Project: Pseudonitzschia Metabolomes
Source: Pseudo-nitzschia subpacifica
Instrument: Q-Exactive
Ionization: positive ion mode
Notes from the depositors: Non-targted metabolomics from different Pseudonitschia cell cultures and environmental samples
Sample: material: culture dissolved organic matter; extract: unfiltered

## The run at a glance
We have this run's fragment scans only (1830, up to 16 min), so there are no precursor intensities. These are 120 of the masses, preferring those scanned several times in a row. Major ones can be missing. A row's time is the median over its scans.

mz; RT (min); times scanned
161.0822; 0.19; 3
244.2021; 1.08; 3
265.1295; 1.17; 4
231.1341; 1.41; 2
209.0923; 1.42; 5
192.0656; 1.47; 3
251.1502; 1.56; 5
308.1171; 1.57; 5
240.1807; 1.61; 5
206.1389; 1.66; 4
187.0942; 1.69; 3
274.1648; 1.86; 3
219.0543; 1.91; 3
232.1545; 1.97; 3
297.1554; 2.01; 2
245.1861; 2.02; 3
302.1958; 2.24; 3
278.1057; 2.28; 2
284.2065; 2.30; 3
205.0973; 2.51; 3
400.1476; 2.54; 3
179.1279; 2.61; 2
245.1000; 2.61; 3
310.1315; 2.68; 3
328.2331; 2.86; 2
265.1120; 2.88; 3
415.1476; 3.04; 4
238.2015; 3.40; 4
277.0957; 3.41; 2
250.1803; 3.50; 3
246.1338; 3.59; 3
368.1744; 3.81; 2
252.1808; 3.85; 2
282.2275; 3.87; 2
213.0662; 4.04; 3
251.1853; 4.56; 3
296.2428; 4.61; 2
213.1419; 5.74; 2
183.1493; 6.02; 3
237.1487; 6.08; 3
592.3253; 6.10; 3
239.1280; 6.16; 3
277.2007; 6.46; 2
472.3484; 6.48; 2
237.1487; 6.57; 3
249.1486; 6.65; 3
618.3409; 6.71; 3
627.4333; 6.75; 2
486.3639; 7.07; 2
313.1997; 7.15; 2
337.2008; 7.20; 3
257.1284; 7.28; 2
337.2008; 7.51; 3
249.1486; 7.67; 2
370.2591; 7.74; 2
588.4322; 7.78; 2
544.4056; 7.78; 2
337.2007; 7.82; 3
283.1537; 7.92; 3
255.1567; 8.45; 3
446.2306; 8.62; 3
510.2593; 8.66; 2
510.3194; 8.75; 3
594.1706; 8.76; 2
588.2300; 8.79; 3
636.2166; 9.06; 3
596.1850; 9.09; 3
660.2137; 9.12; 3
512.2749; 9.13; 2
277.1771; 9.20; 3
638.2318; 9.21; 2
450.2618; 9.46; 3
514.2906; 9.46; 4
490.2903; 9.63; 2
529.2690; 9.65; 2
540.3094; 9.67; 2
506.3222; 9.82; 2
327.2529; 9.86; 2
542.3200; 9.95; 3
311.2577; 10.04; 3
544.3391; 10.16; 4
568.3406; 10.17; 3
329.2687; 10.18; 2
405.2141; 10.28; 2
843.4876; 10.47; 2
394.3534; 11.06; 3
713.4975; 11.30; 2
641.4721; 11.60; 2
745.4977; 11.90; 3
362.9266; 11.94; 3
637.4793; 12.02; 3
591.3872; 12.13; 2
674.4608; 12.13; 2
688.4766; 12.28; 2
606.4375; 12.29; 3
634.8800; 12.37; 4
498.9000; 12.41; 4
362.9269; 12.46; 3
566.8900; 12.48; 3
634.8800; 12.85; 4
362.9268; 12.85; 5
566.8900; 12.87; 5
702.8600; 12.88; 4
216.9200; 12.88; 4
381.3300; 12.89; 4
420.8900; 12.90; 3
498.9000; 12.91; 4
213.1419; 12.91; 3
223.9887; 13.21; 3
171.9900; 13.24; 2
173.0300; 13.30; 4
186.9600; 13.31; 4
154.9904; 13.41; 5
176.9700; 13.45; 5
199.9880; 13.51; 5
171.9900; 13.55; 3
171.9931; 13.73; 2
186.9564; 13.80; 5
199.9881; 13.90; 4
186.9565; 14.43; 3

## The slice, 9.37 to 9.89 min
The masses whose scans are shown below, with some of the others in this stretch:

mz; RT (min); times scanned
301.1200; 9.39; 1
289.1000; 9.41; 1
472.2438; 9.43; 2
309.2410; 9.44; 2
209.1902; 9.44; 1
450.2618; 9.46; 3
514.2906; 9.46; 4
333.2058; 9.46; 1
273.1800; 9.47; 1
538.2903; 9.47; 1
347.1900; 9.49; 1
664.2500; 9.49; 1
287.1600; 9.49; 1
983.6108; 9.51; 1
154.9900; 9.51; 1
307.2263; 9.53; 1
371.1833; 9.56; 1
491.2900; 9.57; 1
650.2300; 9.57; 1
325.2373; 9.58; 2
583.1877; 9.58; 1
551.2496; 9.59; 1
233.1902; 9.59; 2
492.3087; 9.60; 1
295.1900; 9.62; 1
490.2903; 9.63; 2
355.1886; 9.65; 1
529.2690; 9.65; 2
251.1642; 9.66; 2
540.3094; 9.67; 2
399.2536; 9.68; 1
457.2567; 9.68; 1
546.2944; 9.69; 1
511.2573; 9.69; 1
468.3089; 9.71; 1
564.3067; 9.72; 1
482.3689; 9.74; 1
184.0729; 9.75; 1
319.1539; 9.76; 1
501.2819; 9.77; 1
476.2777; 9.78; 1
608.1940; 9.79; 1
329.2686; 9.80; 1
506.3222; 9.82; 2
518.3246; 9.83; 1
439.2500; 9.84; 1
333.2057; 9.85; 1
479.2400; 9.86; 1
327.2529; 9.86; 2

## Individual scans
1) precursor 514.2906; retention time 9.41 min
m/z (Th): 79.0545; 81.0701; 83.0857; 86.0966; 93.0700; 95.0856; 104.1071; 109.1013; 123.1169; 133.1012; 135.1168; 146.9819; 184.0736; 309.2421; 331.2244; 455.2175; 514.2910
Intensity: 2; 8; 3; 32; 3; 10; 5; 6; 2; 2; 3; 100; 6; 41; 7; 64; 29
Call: [M+Na]+ of LPC 16:2, C24H46NO7P.
Fragment ions:
- 514.2910 precursor
- 455.2175 C21H37NaO7P+ (loss of C3H9N)
- 331.2244 C19H32NaO3+
- 309.2421 C19H33O3+
- 146.9819 C2H5NaO4P+
- 109.1013 C8H13+
- 104.1071 C5H14NO+
- 95.0856 C7H11+
- 86.0966 C5H12N+
- 81.0701 C6H9+

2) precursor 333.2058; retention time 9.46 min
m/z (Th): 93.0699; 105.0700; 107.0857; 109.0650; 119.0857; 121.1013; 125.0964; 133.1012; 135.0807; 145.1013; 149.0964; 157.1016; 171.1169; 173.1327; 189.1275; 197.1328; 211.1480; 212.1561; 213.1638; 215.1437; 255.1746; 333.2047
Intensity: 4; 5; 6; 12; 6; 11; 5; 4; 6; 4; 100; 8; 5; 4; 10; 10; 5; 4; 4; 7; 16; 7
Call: Ion formula C20H29O4+; adduct and structure open.
Fragment ions:
- 333.2047 precursor
- 255.1746 C18H23O+ (loss of C2H6O3)
- 215.1437 C15H19O+
- 213.1638 C16H21+
- 211.1480 C16H19+
- 197.1328 C15H17+
- 189.1275 C13H17O+
- 173.1327 C13H17+
- 171.1169 C13H15+
- 157.1016 C12H13+
- 149.0964 C10H13O+
- 135.0807 C9H11O+
- 133.1012 C10H13+
- 125.0964 C8H13O+
- 121.1013 C9H13+
- 119.0857 C9H11+
- 109.0650 C7H9O+
- 107.0857 C8H11+
- 105.0700 C8H9+

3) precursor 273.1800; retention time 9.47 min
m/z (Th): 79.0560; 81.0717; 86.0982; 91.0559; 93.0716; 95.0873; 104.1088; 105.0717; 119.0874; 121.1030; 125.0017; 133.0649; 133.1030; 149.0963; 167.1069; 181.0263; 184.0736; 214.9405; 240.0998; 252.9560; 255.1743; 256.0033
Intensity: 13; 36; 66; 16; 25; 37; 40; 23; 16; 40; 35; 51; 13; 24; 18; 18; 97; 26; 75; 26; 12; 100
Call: By mass alone: 167.1069 C10H15O2+. Formula: undetermined. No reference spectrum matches.

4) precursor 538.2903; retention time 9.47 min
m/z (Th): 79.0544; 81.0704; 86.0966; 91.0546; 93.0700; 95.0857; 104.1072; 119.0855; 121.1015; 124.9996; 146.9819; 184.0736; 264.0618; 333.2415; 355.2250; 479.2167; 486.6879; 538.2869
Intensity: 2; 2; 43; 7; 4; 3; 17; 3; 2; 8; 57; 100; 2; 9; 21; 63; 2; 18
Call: Ion formula C26H46NNaO7P+; adduct and structure open.
Fragment ions:
- 538.2869 precursor
- 479.2167 C23H37NaO7P+ (loss of C3H9N)
- 333.2415 C19H34NaO3+
- 146.9819 C2H5NaO4P+
- 104.1072 C5H14NO+
- 91.0546 C7H7+
- 86.0966 C5H12N+

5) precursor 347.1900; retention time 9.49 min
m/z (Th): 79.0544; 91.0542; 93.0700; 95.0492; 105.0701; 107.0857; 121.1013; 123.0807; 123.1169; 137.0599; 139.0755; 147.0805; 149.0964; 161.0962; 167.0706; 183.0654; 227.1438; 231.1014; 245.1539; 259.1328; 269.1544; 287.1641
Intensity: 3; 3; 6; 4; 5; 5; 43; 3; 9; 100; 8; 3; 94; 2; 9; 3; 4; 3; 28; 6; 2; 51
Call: By mass alone: 149.0964 C10H13O+, 123.1169 C9H15+, 121.1013 C9H13+, 107.0857 C8H11+, 93.0700 C7H9+. Formula: undetermined. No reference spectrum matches.

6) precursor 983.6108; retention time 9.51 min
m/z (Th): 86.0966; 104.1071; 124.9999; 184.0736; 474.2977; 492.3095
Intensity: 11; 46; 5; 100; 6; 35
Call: Comes out with scan 1, and the two masses fit one molecule, C24H46NO7P, as [M+Na]+ there and [2M+H]+ here. A weak lead: LPC 16:2, C24H46NO7P, [2M+H]+. This ion alone may not settle the call.
Fragment ions:
- 492.3095 C24H47NO7P+
- 474.2977 C24H45NO6P+
- 184.0736 C5H15NO4P+
- 124.9999 C2H6O4P+
- 104.1071 C5H14NO+
- 86.0966 C5H12N+

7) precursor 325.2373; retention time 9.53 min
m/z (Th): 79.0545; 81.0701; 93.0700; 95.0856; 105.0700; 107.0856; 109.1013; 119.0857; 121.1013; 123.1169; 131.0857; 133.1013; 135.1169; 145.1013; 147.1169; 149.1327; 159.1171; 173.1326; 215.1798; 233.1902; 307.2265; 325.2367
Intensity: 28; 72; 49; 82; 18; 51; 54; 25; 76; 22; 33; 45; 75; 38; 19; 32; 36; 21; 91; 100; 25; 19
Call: Ion formula C19H33O4+; adduct and structure open.
Fragment ions:
- 325.2367 precursor
- 307.2265 C19H31O3+ (loss of H2O)
- 233.1902 C16H25O+ (loss of C3H8O3)
- 215.1798 C16H23+
- 173.1326 C13H17+
- 159.1171 C12H15+
- 149.1327 C11H17+
- 147.1169 C11H15+
- 145.1013 C11H13+
- 135.1169 C10H15+
- 133.1013 C10H13+
- 131.0857 C10H11+
- 123.1169 C9H15+
- 121.1013 C9H13+
- 119.0857 C9H11+
- 109.1013 C8H13+
- 107.0856 C8H11+
- 105.0700 C8H9+
- 95.0856 C7H11+
- 93.0700 C7H9+
- 81.0701 C6H9+
- 79.0545 C6H7+

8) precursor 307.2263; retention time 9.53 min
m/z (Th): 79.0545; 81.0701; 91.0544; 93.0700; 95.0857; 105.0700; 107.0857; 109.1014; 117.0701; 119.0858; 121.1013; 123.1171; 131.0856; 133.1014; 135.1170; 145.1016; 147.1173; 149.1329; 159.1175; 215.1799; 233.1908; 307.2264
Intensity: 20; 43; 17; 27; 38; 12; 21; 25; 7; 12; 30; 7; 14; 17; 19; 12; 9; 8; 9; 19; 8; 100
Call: Ion formula C19H31O3+; adduct and structure open.
Fragment ions:
- 307.2264 precursor
- 233.1908 C16H25O+ (loss of C3H6O2)
- 215.1799 C16H23+ (loss of C3H8O3)
- 159.1175 C12H15+
- 149.1329 C11H17+
- 147.1173 C11H15+
- 145.1016 C11H13+
- 135.1170 C10H15+
- 133.1014 C10H13+
- 131.0856 C10H11+
- 123.1171 C9H15+
- 121.1013 C9H13+
- 119.0858 C9H11+
- 117.0701 C9H9+
- 109.1014 C8H13+
- 107.0857 C8H11+
- 105.0700 C8H9+
- 95.0857 C7H11+
- 93.0700 C7H9+
- 91.0544 C7H7+
- 81.0701 C6H9+
- 79.0545 C6H7+

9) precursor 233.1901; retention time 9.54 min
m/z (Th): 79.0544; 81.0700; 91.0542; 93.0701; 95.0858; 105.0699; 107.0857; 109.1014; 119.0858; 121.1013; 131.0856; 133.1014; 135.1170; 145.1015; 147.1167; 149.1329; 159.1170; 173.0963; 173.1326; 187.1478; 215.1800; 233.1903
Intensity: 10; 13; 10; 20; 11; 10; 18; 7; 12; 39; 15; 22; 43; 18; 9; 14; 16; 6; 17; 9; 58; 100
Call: Ion formula C16H25O+; adduct and structure open. Possibly formed in the source.
Fragment ions:
- 233.1903 precursor
- 215.1800 C16H23+ (loss of H2O)
- 187.1478 C14H19+ (loss of C2H6O)
- 173.1326 C13H17+ (loss of C3H8O)
- 159.1170 C12H15+ (loss of C4H10O)
- 149.1329 C11H17+ (loss of C5H8O)
- 147.1167 C11H15+ (loss of C5H10O)
- 145.1015 C11H13+ (loss of C5H12O)
- 135.1170 C10H15+ (loss of C6H10O)
- 133.1014 C10H13+
- 131.0856 C10H11+
- 121.1013 C9H13+
- 119.0858 C9H11+
- 109.1014 C8H13+
- 107.0857 C8H11+
- 105.0699 C8H9+
- 95.0858 C7H11+
- 93.0701 C7H9+
- 91.0542 C7H7+
- 81.0700 C6H9+
- 79.0544 C6H7+

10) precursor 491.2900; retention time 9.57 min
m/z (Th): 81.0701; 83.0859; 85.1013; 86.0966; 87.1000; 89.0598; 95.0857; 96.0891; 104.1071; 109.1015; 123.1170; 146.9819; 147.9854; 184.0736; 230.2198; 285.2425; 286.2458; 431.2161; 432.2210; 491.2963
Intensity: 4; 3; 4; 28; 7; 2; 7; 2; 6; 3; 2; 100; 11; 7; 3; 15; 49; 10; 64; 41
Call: By mass alone: 104.1071 C5H14NO+, 95.0857 C7H11+, 86.0966 C5H12N+. Formula: undetermined. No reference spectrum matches.

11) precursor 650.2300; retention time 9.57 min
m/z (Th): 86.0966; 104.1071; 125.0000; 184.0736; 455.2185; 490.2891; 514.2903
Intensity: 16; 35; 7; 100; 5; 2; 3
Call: By mass alone: 104.1071 C5H14NO+, 86.0966 C5H12N+. Formula: undetermined. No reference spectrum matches.

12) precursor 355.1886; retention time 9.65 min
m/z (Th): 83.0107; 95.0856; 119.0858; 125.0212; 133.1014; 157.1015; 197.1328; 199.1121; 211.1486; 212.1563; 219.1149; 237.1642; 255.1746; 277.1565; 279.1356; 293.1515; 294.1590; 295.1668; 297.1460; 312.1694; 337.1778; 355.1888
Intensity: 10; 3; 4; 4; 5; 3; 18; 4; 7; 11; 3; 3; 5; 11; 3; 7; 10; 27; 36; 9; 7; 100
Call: Ion C20H28NaO4+, likely [M+Na]+ of C20H28O4; structure open.
Fragment ions:
- 355.1888 precursor
- 337.1778 C20H26NaO3+ (loss of H2O)
- 312.1694 C18H25NaO3+•
- 297.1460 C17H22NaO3+ (loss of C3H6O)
- 295.1668 C18H24NaO2+ (loss of C2H4O2)
- 294.1590 C18H23NaO2+•
- 293.1515 C18H22NaO2+ (loss of C2H6O2)
- 279.1356 C17H20NaO2+ (loss of C3H8O2)
- 277.1565 C18H22NaO+ (loss of C2H6O3)
- 255.1746 C18H23O+
- 237.1642 C18H21+
- 212.1563 C16H20+•
- 211.1486 C16H19+
- 199.1121 C14H15O+
- 197.1328 C15H17+
- 157.1015 C12H13+
- 133.1014 C10H13+
- 125.0212 C4H6NaO3+
- 119.0858 C9H11+
- 95.0856 C7H11+
- 83.0107 C2H4NaO2+

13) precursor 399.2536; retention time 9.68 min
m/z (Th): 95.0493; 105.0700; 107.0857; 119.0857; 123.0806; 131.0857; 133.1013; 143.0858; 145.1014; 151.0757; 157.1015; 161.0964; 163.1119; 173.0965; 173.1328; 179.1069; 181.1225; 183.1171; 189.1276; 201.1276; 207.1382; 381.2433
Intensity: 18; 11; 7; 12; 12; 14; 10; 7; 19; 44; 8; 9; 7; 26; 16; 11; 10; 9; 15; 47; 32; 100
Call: Ion formula C25H35O4+; adduct and structure open.
Fragment ions:
- 381.2433 C25H33O3+ (loss of H2O)
- 207.1382 C13H19O2+
- 201.1276 C14H17O+
- 189.1276 C13H17O+
- 183.1171 C14H15+
- 181.1225 C11H17O2+
- 179.1069 C11H15O2+
- 173.1328 C13H17+
- 173.0965 C12H13O+
- 163.1119 C11H15O+
- 161.0964 C11H13O+
- 157.1015 C12H13+
- 151.0757 C9H11O2+
- 145.1014 C11H13+
- 143.0858 C11H11+
- 133.1013 C10H13+
- 131.0857 C10H11+
- 123.0806 C8H11O+
- 119.0857 C9H11+
- 107.0857 C8H11+
- 105.0700 C8H9+
- 95.0493 C6H7O+

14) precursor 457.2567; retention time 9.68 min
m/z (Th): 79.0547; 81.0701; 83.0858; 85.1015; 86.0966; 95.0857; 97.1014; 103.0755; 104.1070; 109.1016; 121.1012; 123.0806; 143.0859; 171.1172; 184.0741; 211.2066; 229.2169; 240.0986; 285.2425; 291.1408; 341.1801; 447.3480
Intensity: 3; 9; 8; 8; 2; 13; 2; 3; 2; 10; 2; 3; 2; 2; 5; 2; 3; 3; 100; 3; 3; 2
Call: Likely the lipid LPG 14:0 (C20H41O9P, [M+H]+).
Fragment ions:
- 285.2425 C17H33O3+
- 109.1016 C8H13+
- 95.0857 C7H11+
- 85.1015 C6H13+
- 83.0858 C6H11+
- 81.0701 C6H9+

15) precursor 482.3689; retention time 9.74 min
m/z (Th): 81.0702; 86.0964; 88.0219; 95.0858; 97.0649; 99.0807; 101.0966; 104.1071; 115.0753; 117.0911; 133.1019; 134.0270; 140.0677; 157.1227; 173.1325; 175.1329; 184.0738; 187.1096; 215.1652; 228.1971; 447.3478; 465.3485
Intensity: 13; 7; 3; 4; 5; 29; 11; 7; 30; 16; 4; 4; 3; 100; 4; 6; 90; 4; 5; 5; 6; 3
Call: By mass alone: 157.1227 C9H17O2+, 117.0911 C6H13O2+, 115.0753 C6H11O2+, 104.1071 C5H14NO+, 101.0966 C6H13O+, 99.0807 C6H11O+, 86.0964 C5H12N+, 81.0702 C6H9+. Formula: undetermined. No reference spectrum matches.

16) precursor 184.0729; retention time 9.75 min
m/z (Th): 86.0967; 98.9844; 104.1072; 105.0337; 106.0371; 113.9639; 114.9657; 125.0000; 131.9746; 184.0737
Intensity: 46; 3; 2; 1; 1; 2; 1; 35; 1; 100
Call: Ion formula C5H15NO4P+; adduct and structure open. Possibly formed in the source.
Fragment ions:
- 184.0737 precursor
- 125.0000 C2H6O4P+ (loss of C3H9N)
- 98.9844 H4O4P+ (loss of C5H11N)
- 86.0967 C5H12N+ (loss of H3PO4)

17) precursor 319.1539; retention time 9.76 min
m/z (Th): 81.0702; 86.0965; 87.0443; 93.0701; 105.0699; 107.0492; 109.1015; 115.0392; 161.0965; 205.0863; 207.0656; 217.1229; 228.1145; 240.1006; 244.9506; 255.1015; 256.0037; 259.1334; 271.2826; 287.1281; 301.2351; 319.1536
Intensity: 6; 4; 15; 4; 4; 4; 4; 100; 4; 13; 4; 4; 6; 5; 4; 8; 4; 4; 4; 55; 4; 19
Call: Ion C18H23O5+, likely [M+H]+ of C18H22O5; structure open.
Fragment ions:
- 319.1536 precursor
- 287.1281 C17H19O4+ (loss of CH4O)
- 255.1015 C16H15O3+
- 207.0656 C11H11O4+
- 205.0863 C12H13O3+
- 161.0965 C11H13O+
- 115.0392 C5H7O3+
- 93.0701 C7H9+
- 87.0443 C4H7O2+
- 81.0702 C6H9+

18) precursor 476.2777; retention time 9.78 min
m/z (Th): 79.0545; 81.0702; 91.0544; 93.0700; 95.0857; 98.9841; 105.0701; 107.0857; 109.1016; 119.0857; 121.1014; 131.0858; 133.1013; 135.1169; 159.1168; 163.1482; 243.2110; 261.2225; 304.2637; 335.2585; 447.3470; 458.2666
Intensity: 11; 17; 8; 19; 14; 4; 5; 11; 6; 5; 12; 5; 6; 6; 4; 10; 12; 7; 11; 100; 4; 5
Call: LPE 18:3, C23H42NO7P, [M+H]+; lysophosphatidylethanolamine by its class-specific fragments. Double-bond position and branching are not determined.
Fragment ions:
- 458.2666 C23H41NO6P+ (loss of H2O)
- 335.2585 C21H35O3+
- 304.2637 C20H34NO+
- 261.2225 C18H29O+
- 243.2110 C18H27+
- 163.1482 C12H19+
- 135.1169 C10H15+
- 133.1013 C10H13+
- 131.0858 C10H11+
- 121.1014 C9H13+
- 119.0857 C9H11+
- 109.1016 C8H13+
- 107.0857 C8H11+
- 105.0701 C8H9+
- 98.9841 H4O4P+
- 95.0857 C7H11+
- 93.0700 C7H9+
- 91.0544 C7H7+
- 81.0702 C6H9+
- 79.0545 C6H7+

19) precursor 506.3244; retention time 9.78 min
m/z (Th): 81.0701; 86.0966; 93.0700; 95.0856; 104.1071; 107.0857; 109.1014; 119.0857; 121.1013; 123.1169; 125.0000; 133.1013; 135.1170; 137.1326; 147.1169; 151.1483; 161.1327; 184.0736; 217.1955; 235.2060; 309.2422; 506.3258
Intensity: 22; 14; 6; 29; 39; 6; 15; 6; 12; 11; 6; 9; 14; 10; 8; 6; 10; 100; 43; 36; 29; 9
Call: LPC 17:2, C25H48NO7P, [M+H]+; lysophosphatidylcholine by its class-specific fragments.
Fragment ions:
- 506.3258 precursor
- 309.2422 C19H33O3+
- 235.2060 C16H27O+
- 217.1955 C16H25+
- 184.0736 C5H15NO4P+
- 161.1327 C12H17+
- 151.1483 C11H19+
- 147.1169 C11H15+
- 137.1326 C10H17+
- 135.1170 C10H15+
- 133.1013 C10H13+
- 125.0000 C2H6O4P+
- 123.1169 C9H15+
- 121.1013 C9H13+
- 119.0857 C9H11+
- 109.1014 C8H13+
- 107.0857 C8H11+
- 104.1071 C5H14NO+
- 95.0856 C7H11+
- 93.0700 C7H9+
- 86.0966 C5H12N+
- 81.0701 C6H9+

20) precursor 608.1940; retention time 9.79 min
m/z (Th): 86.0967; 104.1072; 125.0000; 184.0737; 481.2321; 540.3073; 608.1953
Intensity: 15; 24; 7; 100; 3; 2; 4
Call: By mass alone: 104.1072 C5H14NO+, 86.0967 C5H12N+. Formula: undetermined. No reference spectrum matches.

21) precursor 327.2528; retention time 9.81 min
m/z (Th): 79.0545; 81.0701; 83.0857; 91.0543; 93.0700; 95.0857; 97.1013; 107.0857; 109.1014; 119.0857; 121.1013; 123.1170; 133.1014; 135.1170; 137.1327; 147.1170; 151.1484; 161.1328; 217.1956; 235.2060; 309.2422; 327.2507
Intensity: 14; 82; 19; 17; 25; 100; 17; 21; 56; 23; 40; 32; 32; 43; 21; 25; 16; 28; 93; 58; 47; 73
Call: Tentative: Neodihydroprotolichesterinic acid (C19H34O4, [M+H]+), CC1C(=O)OC(CCCCCCCCCC(C)(C)C)C1C(=O)O, or a close isomer. Could also be Nephromopsic acid (CCCCCCCCCCCCCC1OC(=O)C(C)C1C(=O)O).
Fragment ions:
- 327.2507 precursor
- 309.2422 C19H33O3+ (loss of H2O)
- 217.1956 C16H25+
- 161.1328 C12H17+
- 151.1484 C11H19+
- 147.1170 C11H15+
- 137.1327 C10H17+
- 135.1170 C10H15+
- 133.1014 C10H13+
- 123.1170 C9H15+
- 121.1013 C9H13+
- 119.0857 C9H11+
- 109.1014 C8H13+
- 107.0857 C8H11+
- 97.1013 C7H13+
- 95.0857 C7H11+
- 93.0700 C7H9+
- 91.0543 C7H7+
- 83.0857 C6H11+
- 81.0701 C6H9+
- 79.0545 C6H7+

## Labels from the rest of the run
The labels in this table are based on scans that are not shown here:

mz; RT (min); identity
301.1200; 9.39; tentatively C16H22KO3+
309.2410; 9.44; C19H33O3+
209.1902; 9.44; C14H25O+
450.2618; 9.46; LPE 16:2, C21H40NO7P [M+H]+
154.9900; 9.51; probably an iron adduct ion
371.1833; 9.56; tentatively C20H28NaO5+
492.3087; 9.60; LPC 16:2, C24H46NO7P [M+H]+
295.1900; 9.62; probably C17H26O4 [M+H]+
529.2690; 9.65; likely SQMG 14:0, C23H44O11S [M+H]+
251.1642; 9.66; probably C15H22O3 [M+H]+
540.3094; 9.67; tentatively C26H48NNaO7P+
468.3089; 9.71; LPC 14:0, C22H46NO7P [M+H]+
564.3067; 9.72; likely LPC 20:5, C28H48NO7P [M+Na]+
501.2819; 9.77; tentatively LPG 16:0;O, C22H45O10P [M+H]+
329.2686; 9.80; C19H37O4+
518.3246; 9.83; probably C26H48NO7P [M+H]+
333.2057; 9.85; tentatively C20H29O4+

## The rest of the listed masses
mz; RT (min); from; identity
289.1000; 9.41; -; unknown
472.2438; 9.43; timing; probably [M+Na]+ of the molecule that gives 450.2618 (LPE 16:2)
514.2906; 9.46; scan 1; LPC 16:2, C24H46NO7P [M+Na]+
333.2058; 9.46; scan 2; C20H29O4+
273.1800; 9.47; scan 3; unknown
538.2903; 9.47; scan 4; C26H46NNaO7P+
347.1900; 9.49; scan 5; unknown
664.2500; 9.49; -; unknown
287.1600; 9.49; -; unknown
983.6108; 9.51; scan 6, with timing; probably [2M+H]+ of the molecule that gives 514.2906 (LPC 16:2)
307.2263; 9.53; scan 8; C19H31O3+
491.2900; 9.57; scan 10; unknown
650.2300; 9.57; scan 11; unknown
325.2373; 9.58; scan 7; C19H33O4+
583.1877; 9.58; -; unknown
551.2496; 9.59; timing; probably [M+Na]+ of the molecule that gives 529.2690 (likely SQMG 14:0)
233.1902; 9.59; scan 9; C16H25O+
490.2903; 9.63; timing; probably [M+Na]+ of the molecule that gives 468.3089 (LPC 14:0)
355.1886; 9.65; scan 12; probably C20H28O4 [M+Na]+
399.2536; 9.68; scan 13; C25H35O4+
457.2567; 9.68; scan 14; likely LPG 14:0, C20H41O9P [M+H]+
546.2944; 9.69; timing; probably [M+NH4]+ of the molecule that gives 529.2690 (likely SQMG 14:0)
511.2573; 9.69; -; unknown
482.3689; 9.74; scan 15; unknown
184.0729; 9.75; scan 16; C5H15NO4P+
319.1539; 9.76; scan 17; probably C18H22O5 [M+H]+
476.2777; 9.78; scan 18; LPE 18:3, C23H42NO7P [M+H]+
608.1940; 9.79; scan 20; unknown
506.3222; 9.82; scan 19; LPC 17:2, C25H48NO7P [M+H]+
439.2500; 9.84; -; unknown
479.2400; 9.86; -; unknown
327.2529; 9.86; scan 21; tentatively Neodihydroprotolichesterinic acid or an isomer, C19H34O4 [M+H]+

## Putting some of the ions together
- At 9.46 min, 2 masses probably come from one molecule, LPE 16:2 (C21H40NO7P): 450.2618 [M+H]+ and 472.2438 [M+Na]+.
- At 9.46 min, 2 masses probably come from one molecule, LPC 16:2 (C24H46NO7P): 514.2906 [M+Na]+ and 983.6108 [2M+H]+.
- At 9.65 min, 3 masses probably come from one molecule, likely SQMG 14:0 (C23H44O11S): 529.2690 [M+H]+, 551.2496 [M+Na]+ and 546.2944 [M+NH4]+.
- At 9.71 min, 2 masses probably come from one molecule, LPC 14:0 (C22H46NO7P): 468.3089 [M+H]+ and 490.2903 [M+Na]+.